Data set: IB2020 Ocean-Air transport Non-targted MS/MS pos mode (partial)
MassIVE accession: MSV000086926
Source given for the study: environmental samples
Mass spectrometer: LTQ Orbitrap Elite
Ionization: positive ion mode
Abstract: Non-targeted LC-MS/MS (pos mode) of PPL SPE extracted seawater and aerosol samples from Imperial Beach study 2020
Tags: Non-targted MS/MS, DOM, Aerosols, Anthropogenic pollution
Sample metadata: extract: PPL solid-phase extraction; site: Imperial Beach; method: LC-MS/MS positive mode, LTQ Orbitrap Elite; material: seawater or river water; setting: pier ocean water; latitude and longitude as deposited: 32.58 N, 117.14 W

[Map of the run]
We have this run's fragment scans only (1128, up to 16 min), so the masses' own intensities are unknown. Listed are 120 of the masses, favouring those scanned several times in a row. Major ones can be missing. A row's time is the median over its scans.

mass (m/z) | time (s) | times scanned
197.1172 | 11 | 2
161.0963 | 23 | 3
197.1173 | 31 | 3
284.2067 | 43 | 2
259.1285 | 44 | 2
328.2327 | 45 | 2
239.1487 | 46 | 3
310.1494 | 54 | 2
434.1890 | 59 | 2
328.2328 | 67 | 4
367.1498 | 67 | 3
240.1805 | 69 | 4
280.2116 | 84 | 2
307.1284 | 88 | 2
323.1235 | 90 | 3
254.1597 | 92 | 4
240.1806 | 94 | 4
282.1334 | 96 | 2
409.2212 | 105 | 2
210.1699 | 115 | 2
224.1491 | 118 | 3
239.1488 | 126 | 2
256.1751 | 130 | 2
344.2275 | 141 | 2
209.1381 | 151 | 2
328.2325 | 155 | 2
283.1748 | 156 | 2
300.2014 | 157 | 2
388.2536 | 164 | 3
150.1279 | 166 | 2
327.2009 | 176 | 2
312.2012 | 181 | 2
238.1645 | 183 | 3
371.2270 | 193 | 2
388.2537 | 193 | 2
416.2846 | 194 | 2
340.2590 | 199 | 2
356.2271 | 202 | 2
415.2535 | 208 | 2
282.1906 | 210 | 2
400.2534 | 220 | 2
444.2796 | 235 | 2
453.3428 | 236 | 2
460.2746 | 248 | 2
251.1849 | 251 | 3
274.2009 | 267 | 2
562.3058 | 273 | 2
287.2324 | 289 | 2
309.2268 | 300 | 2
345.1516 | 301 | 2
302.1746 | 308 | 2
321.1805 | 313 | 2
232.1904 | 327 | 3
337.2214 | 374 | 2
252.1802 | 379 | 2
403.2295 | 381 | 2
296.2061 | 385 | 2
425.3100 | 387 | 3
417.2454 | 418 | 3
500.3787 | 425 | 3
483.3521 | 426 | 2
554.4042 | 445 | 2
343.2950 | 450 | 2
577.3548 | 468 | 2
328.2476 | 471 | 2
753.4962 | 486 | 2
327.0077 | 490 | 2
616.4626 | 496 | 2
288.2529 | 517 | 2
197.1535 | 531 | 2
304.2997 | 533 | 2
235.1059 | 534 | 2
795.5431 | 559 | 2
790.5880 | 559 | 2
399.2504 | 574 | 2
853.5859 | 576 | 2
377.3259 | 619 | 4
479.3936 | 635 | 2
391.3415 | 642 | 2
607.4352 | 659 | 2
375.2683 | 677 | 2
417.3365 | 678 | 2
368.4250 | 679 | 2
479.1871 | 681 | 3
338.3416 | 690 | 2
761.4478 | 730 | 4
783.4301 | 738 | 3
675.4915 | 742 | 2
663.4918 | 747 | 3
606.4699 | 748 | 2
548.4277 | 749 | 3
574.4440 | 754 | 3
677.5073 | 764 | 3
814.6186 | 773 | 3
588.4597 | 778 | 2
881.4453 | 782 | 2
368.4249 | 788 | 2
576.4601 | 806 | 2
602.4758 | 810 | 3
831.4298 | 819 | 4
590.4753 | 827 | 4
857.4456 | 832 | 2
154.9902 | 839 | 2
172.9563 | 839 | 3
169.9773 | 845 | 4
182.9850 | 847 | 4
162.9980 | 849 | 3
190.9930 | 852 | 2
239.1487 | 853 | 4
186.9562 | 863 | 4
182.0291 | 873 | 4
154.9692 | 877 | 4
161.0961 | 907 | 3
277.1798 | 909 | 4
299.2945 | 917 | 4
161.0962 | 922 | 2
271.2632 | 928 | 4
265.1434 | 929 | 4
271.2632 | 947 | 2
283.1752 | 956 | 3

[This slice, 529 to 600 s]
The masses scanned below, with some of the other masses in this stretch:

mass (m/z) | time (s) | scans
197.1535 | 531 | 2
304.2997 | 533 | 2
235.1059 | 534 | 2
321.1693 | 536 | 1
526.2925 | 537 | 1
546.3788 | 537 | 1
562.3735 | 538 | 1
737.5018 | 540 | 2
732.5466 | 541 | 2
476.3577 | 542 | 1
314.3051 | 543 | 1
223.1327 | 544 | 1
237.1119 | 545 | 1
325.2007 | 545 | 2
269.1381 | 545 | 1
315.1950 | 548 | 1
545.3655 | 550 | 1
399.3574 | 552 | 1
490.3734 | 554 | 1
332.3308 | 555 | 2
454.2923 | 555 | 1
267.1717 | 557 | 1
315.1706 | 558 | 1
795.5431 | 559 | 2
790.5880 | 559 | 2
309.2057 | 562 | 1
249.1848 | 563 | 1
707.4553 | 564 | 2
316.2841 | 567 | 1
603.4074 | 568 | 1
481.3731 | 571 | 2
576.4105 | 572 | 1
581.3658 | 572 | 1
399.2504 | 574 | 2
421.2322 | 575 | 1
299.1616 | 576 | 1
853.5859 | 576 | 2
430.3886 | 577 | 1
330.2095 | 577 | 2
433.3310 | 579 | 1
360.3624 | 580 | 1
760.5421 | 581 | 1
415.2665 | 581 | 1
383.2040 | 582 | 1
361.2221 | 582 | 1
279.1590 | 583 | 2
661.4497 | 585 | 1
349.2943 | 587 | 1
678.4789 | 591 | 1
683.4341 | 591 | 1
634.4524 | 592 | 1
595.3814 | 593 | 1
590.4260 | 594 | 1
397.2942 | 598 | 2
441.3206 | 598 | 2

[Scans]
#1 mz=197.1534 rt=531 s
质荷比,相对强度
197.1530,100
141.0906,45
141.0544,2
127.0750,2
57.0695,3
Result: Peaks explained: 141.0906 C8H13O2+, 57.0695 C4H9+. Ion C12H21O2+, likely [M+H]+ of C12H20O2; structure open.

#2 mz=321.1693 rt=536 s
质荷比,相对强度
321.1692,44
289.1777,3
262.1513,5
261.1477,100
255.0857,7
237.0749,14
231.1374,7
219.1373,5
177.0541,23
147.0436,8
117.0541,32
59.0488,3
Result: Assigned ions: 261.1477 C16H21O3+, 237.0749 C12H13O5+, 231.1374 C15H19O2+, 177.0541 C10H9O3+, 147.0436 C9H7O2+, 117.0541 C5H9O3+. Ion C18H25O5+, likely [M+H]+ of C18H24O5; structure open.

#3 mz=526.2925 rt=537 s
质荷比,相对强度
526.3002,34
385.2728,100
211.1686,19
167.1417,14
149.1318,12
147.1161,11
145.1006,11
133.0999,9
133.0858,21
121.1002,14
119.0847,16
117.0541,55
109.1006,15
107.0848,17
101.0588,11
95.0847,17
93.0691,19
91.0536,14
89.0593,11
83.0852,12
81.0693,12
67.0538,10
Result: Assigned ions: 385.2728 C25H37O3+, 117.0541 C5H9O3+. [M+H]+ of LPE 22:6, C27H44NO7P (rule-based lipid annotation). The chain is known only by its carbons and double bonds.

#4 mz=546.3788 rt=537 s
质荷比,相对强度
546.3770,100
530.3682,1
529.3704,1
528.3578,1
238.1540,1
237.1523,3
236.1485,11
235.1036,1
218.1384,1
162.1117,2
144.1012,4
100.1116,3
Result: Assigned product ions: 236.1485 C10H22NO5+, 218.1384 C10H20NO4+, 162.1117 C7H16NO3+, 144.1012 C7H14NO2+, 100.1116 C6H14N+. lyso-DGTS or lyso-DGTA betaine lipid; LDGTS 22:6; C32H51NO6; [M+H]+.

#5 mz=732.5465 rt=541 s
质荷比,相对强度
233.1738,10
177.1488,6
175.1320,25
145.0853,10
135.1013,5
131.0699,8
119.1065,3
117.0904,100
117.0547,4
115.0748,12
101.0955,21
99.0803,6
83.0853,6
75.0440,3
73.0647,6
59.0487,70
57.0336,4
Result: C36H74O13, seen as [M+NH4]+; assigned to PPG (12), CC(O)COC(C)COC(C)COC(C)COC(C)COC(C)COC(C)COC(C)COC(C)COC(C)COC(C)COC(C)CO. Likely class: Organooxygen compounds.
Candidates for C36H74O13 [M+NH4]+, with the chance of each: PPG (12), CC(O)COC(C)COC(C)COC(C)COC(C)COC(C)COC(C)COC(C)COC(C)COC(C)COC(C)COC(C)CO 0.92; none of these 0.08

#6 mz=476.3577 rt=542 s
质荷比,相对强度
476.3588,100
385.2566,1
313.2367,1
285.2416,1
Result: Ion formula probably C25H50NO7+. This scan alone may not settle the call.

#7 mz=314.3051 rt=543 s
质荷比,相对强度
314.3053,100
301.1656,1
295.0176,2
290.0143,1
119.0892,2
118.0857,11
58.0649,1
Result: Assigned product ions: 118.0857 C5H12NO2+, 58.0649 C3H8N+. Composition C19H40NO2+; not identified further.
Candidates for C19H40NO2 [M]+, with the chance of each: trimethyl-(2-oxo-2-tetradecoxyethyl)azanium, CCCCCCCCCCCCCCOC(=O)C[N+](C)(C)C 0.14; none of these 0.86

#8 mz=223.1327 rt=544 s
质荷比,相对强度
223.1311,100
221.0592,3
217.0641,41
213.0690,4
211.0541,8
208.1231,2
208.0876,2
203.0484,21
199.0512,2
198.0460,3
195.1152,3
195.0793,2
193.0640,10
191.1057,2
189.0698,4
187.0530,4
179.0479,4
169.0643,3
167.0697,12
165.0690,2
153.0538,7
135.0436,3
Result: Mass differences fit C4H8 to 167.0697. Composition C13H19O3+; not identified further. This scan alone may not settle the call.

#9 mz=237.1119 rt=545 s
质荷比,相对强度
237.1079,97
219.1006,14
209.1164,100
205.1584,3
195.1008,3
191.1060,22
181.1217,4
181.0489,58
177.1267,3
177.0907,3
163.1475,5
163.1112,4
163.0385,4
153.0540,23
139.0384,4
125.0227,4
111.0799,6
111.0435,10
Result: Fragments: 209.1164 C12H17O3+, 181.0489 C9H9O4+. Composition C13H17O4+; not identified further.

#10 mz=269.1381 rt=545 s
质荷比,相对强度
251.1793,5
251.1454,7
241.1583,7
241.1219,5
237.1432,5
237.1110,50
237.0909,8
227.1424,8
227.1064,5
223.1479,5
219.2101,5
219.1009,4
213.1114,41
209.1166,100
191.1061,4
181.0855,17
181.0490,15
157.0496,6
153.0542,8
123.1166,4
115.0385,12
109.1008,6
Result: Mass differences fit CH4O to 237.1110, C2H4O2 to 209.1166. Ion C14H21O5+, likely [M+H]+ of C14H20O5; structure open.

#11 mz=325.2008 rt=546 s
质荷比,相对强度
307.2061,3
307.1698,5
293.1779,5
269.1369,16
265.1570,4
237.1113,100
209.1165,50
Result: Mass differences fit C4H8 to 269.1369. Ion C18H29O5+, likely [M+H]+ of C18H28O5; structure open. This scan alone may not settle the call.

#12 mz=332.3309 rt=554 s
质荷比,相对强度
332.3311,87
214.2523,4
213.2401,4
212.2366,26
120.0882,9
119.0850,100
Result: Fragments: 214.2523 C14H32N+, 212.2366 C14H30N+, 119.0850 C9H11+. Likely dodecyl-[(4-ethylphenyl)methyl]-dimethylazanium, CCCCCCCCCCCC[N+](C)(C)Cc1ccc(CC)cc1 or a close isomer (C23H42N, [M]+). Likely class: Benzene and substituted derivatives.

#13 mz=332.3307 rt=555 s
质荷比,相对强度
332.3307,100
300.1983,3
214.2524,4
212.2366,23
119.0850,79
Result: Fragments: 214.2524 C14H32N+, 212.2366 C14H30N+, 119.0850 C9H11+. Composition C23H42N+; not identified further.

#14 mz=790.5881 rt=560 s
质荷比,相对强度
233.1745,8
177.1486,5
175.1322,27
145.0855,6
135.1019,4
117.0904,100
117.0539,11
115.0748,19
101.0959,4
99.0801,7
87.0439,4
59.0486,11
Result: [M+NH4]+ of C39H80O14, probably CC(O)COC(C)COC(C)COC(C)COC(C)COC(C)COC(C)COC(C)COC(C)COC(C)COC(C)COC(C)COC(C)CO.
Candidates for C39H80O14 [M+NH4]+, with the chance of each: CC(O)COC(C)COC(C)COC(C)COC(C)COC(C)COC(C)COC(C)COC(C)COC(C)COC(C)COC(C)COC(C)CO 0.74; none of these 0.26

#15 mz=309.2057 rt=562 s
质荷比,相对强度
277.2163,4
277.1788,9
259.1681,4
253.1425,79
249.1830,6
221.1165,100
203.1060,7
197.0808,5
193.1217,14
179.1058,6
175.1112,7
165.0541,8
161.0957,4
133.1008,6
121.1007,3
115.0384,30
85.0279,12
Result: Fragment formulas: 253.1425 C14H21O4+, 221.1165 C13H17O3+, 115.0384 C5H7O3+. Composition C18H29O4+; not identified further.

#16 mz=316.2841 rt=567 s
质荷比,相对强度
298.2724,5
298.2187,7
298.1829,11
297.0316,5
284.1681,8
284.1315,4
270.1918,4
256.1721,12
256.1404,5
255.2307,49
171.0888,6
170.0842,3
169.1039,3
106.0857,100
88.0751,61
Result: Peaks explained: 255.2307 C16H31O2+, 106.0857 C4H12NO2+, 88.0751 C4H10NO+. Ion C18H38NO3+, likely [M+H]+ of C18H37NO3; structure open. Likely class: Fatty Acyls.

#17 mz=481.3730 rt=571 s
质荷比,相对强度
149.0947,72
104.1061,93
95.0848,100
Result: Ion formula probably C25H53O8+. Likely class: Organooxygen compounds. This scan alone may not settle the call.

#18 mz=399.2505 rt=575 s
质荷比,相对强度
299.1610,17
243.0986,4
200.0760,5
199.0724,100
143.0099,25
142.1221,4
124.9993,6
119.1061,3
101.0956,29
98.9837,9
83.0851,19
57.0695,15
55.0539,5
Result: Assigned ions: 199.0724 C6H16O5P+, 143.0099 C2H8O5P+, 101.0956 C6H13O+. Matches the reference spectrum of Tri(butoxyethyl)phosphate. Formula C18H39O7P, ion [M+H]+, structure CCCCOCCOP(=O)(OCCOCCCC)OCCOCCCC. Isomers are not excluded. Compound class: Organic acids and derivatives / Organic phosphoric acids and derivatives.

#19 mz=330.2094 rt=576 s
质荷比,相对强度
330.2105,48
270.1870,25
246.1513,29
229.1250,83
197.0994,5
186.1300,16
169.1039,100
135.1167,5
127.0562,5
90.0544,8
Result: Fragment formulas: 270.1870 C15H28NOS+, 246.1513 C12H24NO2S+, 229.1250 C12H21O2S+, 169.1039 C10H17S+. Ion C17H32NO3S+, likely [M+H]+ of C17H31NO3S; structure open. Likely class: Carboxylic acids and derivatives.

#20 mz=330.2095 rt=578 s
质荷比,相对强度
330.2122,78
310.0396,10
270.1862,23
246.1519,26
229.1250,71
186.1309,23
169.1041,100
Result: Peaks explained: 229.1250 C12H21O2S+, 169.1041 C10H17S+. Ion C17H32NO3S+, likely [M+H]+ of C17H31NO3S; structure open.

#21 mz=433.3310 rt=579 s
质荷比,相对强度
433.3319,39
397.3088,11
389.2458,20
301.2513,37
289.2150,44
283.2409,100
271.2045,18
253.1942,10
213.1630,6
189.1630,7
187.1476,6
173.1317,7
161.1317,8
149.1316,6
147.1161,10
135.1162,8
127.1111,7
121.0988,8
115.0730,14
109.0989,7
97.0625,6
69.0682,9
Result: Fragments: 301.2513 C21H33O+, 289.2150 C19H29O2+, 283.2409 C21H31+. Composition C27H45O4+; not identified further.

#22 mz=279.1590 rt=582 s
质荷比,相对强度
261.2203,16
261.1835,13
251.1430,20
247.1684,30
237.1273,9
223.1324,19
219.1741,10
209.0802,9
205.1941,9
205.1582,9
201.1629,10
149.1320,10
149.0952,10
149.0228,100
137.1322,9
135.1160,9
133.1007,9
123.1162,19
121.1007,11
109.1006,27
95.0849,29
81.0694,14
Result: Fragment formulas: 223.1324 C13H19O3+, 149.0228 C8H5O3+, 109.1006 C8H13+, 95.0849 C7H11+. Ion C16H23O4+, likely [M+H]+ of C16H22O4; structure open. Likely class: Benzene and substituted derivatives.
Candidates for C16H22O4 [M+H]+, with the chance of each: Dibutyl phthalate, CCCCOC(=O)c1ccccc1C(=O)OCCCC 0.08; Diisobutyl phthalate, CC(C)COC(=O)c1ccccc1C(=O)OCC(C)C 0.03; none of these 0.89

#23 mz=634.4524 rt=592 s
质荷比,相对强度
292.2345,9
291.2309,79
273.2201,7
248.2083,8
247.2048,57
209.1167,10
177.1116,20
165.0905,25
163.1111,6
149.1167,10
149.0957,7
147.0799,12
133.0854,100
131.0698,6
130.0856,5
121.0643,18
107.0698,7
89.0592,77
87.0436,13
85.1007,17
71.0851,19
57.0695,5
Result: Assigned ions: 291.2309 C19H31O2+, 247.2048 C17H27O+, 177.1116 C8H17O4+, 165.0905 C10H13O2+, 133.0854 C6H13O3+, 89.0592 C4H9O2+. Composition C33H64NO10+; not identified further.

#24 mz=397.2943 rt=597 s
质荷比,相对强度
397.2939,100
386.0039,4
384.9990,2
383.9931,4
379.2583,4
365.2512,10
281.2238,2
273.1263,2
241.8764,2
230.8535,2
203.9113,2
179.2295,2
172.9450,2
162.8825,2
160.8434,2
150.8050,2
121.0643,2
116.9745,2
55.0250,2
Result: Composition C23H41O5+; not identified further. This scan alone may not settle the call.

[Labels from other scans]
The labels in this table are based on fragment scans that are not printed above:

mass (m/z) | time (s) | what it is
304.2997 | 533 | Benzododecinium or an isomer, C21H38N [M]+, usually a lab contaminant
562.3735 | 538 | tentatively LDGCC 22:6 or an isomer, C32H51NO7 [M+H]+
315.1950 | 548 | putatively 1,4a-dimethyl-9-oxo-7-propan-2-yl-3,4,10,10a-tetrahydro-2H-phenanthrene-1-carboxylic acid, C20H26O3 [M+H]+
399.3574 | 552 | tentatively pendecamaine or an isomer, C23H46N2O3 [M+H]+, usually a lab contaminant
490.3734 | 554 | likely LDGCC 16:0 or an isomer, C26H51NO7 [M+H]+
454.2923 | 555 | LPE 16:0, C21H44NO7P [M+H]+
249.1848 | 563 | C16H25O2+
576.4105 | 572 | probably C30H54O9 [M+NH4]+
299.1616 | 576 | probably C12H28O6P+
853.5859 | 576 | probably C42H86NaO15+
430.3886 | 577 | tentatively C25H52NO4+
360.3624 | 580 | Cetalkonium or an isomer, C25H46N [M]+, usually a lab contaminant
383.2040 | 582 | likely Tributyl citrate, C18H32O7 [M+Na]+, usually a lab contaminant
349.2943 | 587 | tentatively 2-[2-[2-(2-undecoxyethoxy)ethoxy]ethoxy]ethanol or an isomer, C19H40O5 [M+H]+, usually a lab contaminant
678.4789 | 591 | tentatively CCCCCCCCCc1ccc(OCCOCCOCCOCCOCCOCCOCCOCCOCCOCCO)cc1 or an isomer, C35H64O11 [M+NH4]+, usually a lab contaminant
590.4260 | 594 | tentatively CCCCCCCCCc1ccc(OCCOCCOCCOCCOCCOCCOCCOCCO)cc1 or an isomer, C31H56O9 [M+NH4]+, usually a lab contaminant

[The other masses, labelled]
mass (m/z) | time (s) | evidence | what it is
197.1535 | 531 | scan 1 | probably C12H20O2 [M+H]+
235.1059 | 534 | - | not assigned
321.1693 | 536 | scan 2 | probably C18H24O5 [M+H]+
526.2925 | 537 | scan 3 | LPE 22:6, C27H44NO7P [M+H]+
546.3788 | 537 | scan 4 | LDGTS 22:6, C32H51NO6 [M+H]+
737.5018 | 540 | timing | probably [M+Na]+ of the molecule that gives 732.5466 (PPG (12)), usually a lab contaminant
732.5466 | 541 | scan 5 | PPG (12), C36H74O13 [M+NH4]+, usually a lab contaminant
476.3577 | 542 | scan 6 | tentatively C25H50NO7+
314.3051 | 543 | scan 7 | C19H40NO2+
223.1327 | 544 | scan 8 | probably C13H19O3+
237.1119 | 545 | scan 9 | C13H17O4+
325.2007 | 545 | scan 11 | probably C18H28O5 [M+H]+
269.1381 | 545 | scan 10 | probably C14H20O5 [M+H]+
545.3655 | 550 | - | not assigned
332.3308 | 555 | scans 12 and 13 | likely dodecyl-[(4-ethylphenyl)methyl]-dimethylazanium or an isomer, C23H42N [M]+, usually a lab contaminant
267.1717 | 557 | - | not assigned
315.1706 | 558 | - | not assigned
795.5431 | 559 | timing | probably [M+Na]+ of the molecule that gives 790.5880 (C39H80O14), usually a lab contaminant
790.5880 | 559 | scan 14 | likely CC(O)COC(C)COC(C)COC(C)COC(C)COC(C)COC(C)COC(C)COC(C)COC(C)COC(C)COC(C)COC(C)CO, C39H80O14 [M+NH4]+, usually a lab contaminant
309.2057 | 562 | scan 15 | C18H29O4+
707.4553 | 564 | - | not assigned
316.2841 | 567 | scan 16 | probably C18H37NO3 [M+H]+
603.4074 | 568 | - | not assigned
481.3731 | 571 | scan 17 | tentatively C25H53O8+
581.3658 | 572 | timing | probably [M+Na]+ of the molecule that gives 576.4105 (C30H54O9)
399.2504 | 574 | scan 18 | putatively Tri(butoxyethyl)phosphate, C18H39O7P [M+H]+, usually a lab contaminant
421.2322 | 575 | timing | probably [M+Na]+ of the molecule that gives 399.2504 (putatively Tri(butoxyethyl)phosphate), usually a lab contaminant
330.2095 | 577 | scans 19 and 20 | probably C17H31NO3S [M+H]+
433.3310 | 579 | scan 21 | C27H45O4+
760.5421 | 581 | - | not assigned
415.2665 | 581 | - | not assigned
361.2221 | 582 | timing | probably [M+H]+ of the molecule that gives 383.2040 (likely Tributyl citrate), usually a lab contaminant
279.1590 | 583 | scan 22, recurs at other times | probably C16H22O4 [M+H]+ (perhaps background, or a peak's tail)
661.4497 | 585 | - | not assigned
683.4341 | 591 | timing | probably [M+Na]+ of the molecule that gives 678.4789 (C35H64O11), usually a lab contaminant
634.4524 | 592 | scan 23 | C33H64NO10+
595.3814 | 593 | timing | probably [M+Na]+ of the molecule that gives 590.4260 (tentatively CCCCCCCCCc1ccc(OCCOCCOCCOCCOCCOCCOCCOCCO)cc1 or an isomer), usually a lab contaminant
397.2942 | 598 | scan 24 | probably C23H41O5+
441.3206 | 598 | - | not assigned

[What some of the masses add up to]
- At 541 s, 2 masses probably come from one molecule, PPG (12) (C36H74O13), usually a lab contaminant: 732.5466 [M+NH4]+ and 737.5018 [M+Na]+.
- At 559 s, 2 masses probably come from one molecule, likely CC(O)COC(C)COC(C)COC(C)COC(C)COC(C)COC(C)COC(C)COC(C)COC(C)COC(C)COC(C)COC(C)CO (C39H80O14), usually a lab contaminant: 790.5880 [M+NH4]+ and 795.5431 [M+Na]+.
- At 572 s, 2 masses probably come from one molecule, C30H54O9: 576.4105 [M+NH4]+ and 581.3658 [M+Na]+.
- At 574 s, 2 masses probably come from one molecule, putatively Tri(butoxyethyl)phosphate (C18H39O7P), usually a lab contaminant: 399.2504 [M+H]+ and 421.2322 [M+Na]+.
- At 582 s, 2 masses probably come from one molecule, likely Tributyl citrate (C18H32O7), usually a lab contaminant: 383.2040 [M+Na]+ and 361.2221 [M+H]+.
- At 591 s, 2 masses probably come from one molecule, tentatively CCCCCCCCCc1ccc(OCCOCCOCCOCCOCCOCCOCCOCCOCCOCCO)cc1 or an isomer (C35H64O11), usually a lab contaminant: 678.4789 [M+NH4]+ and 683.4341 [M+Na]+.
- At 594 s, 2 masses probably come from one molecule, tentatively CCCCCCCCCc1ccc(OCCOCCOCCOCCOCCOCCOCCOCCO)cc1 or an isomer (C31H56O9), usually a lab contaminant: 590.4260 [M+NH4]+ and 595.3814 [M+Na]+.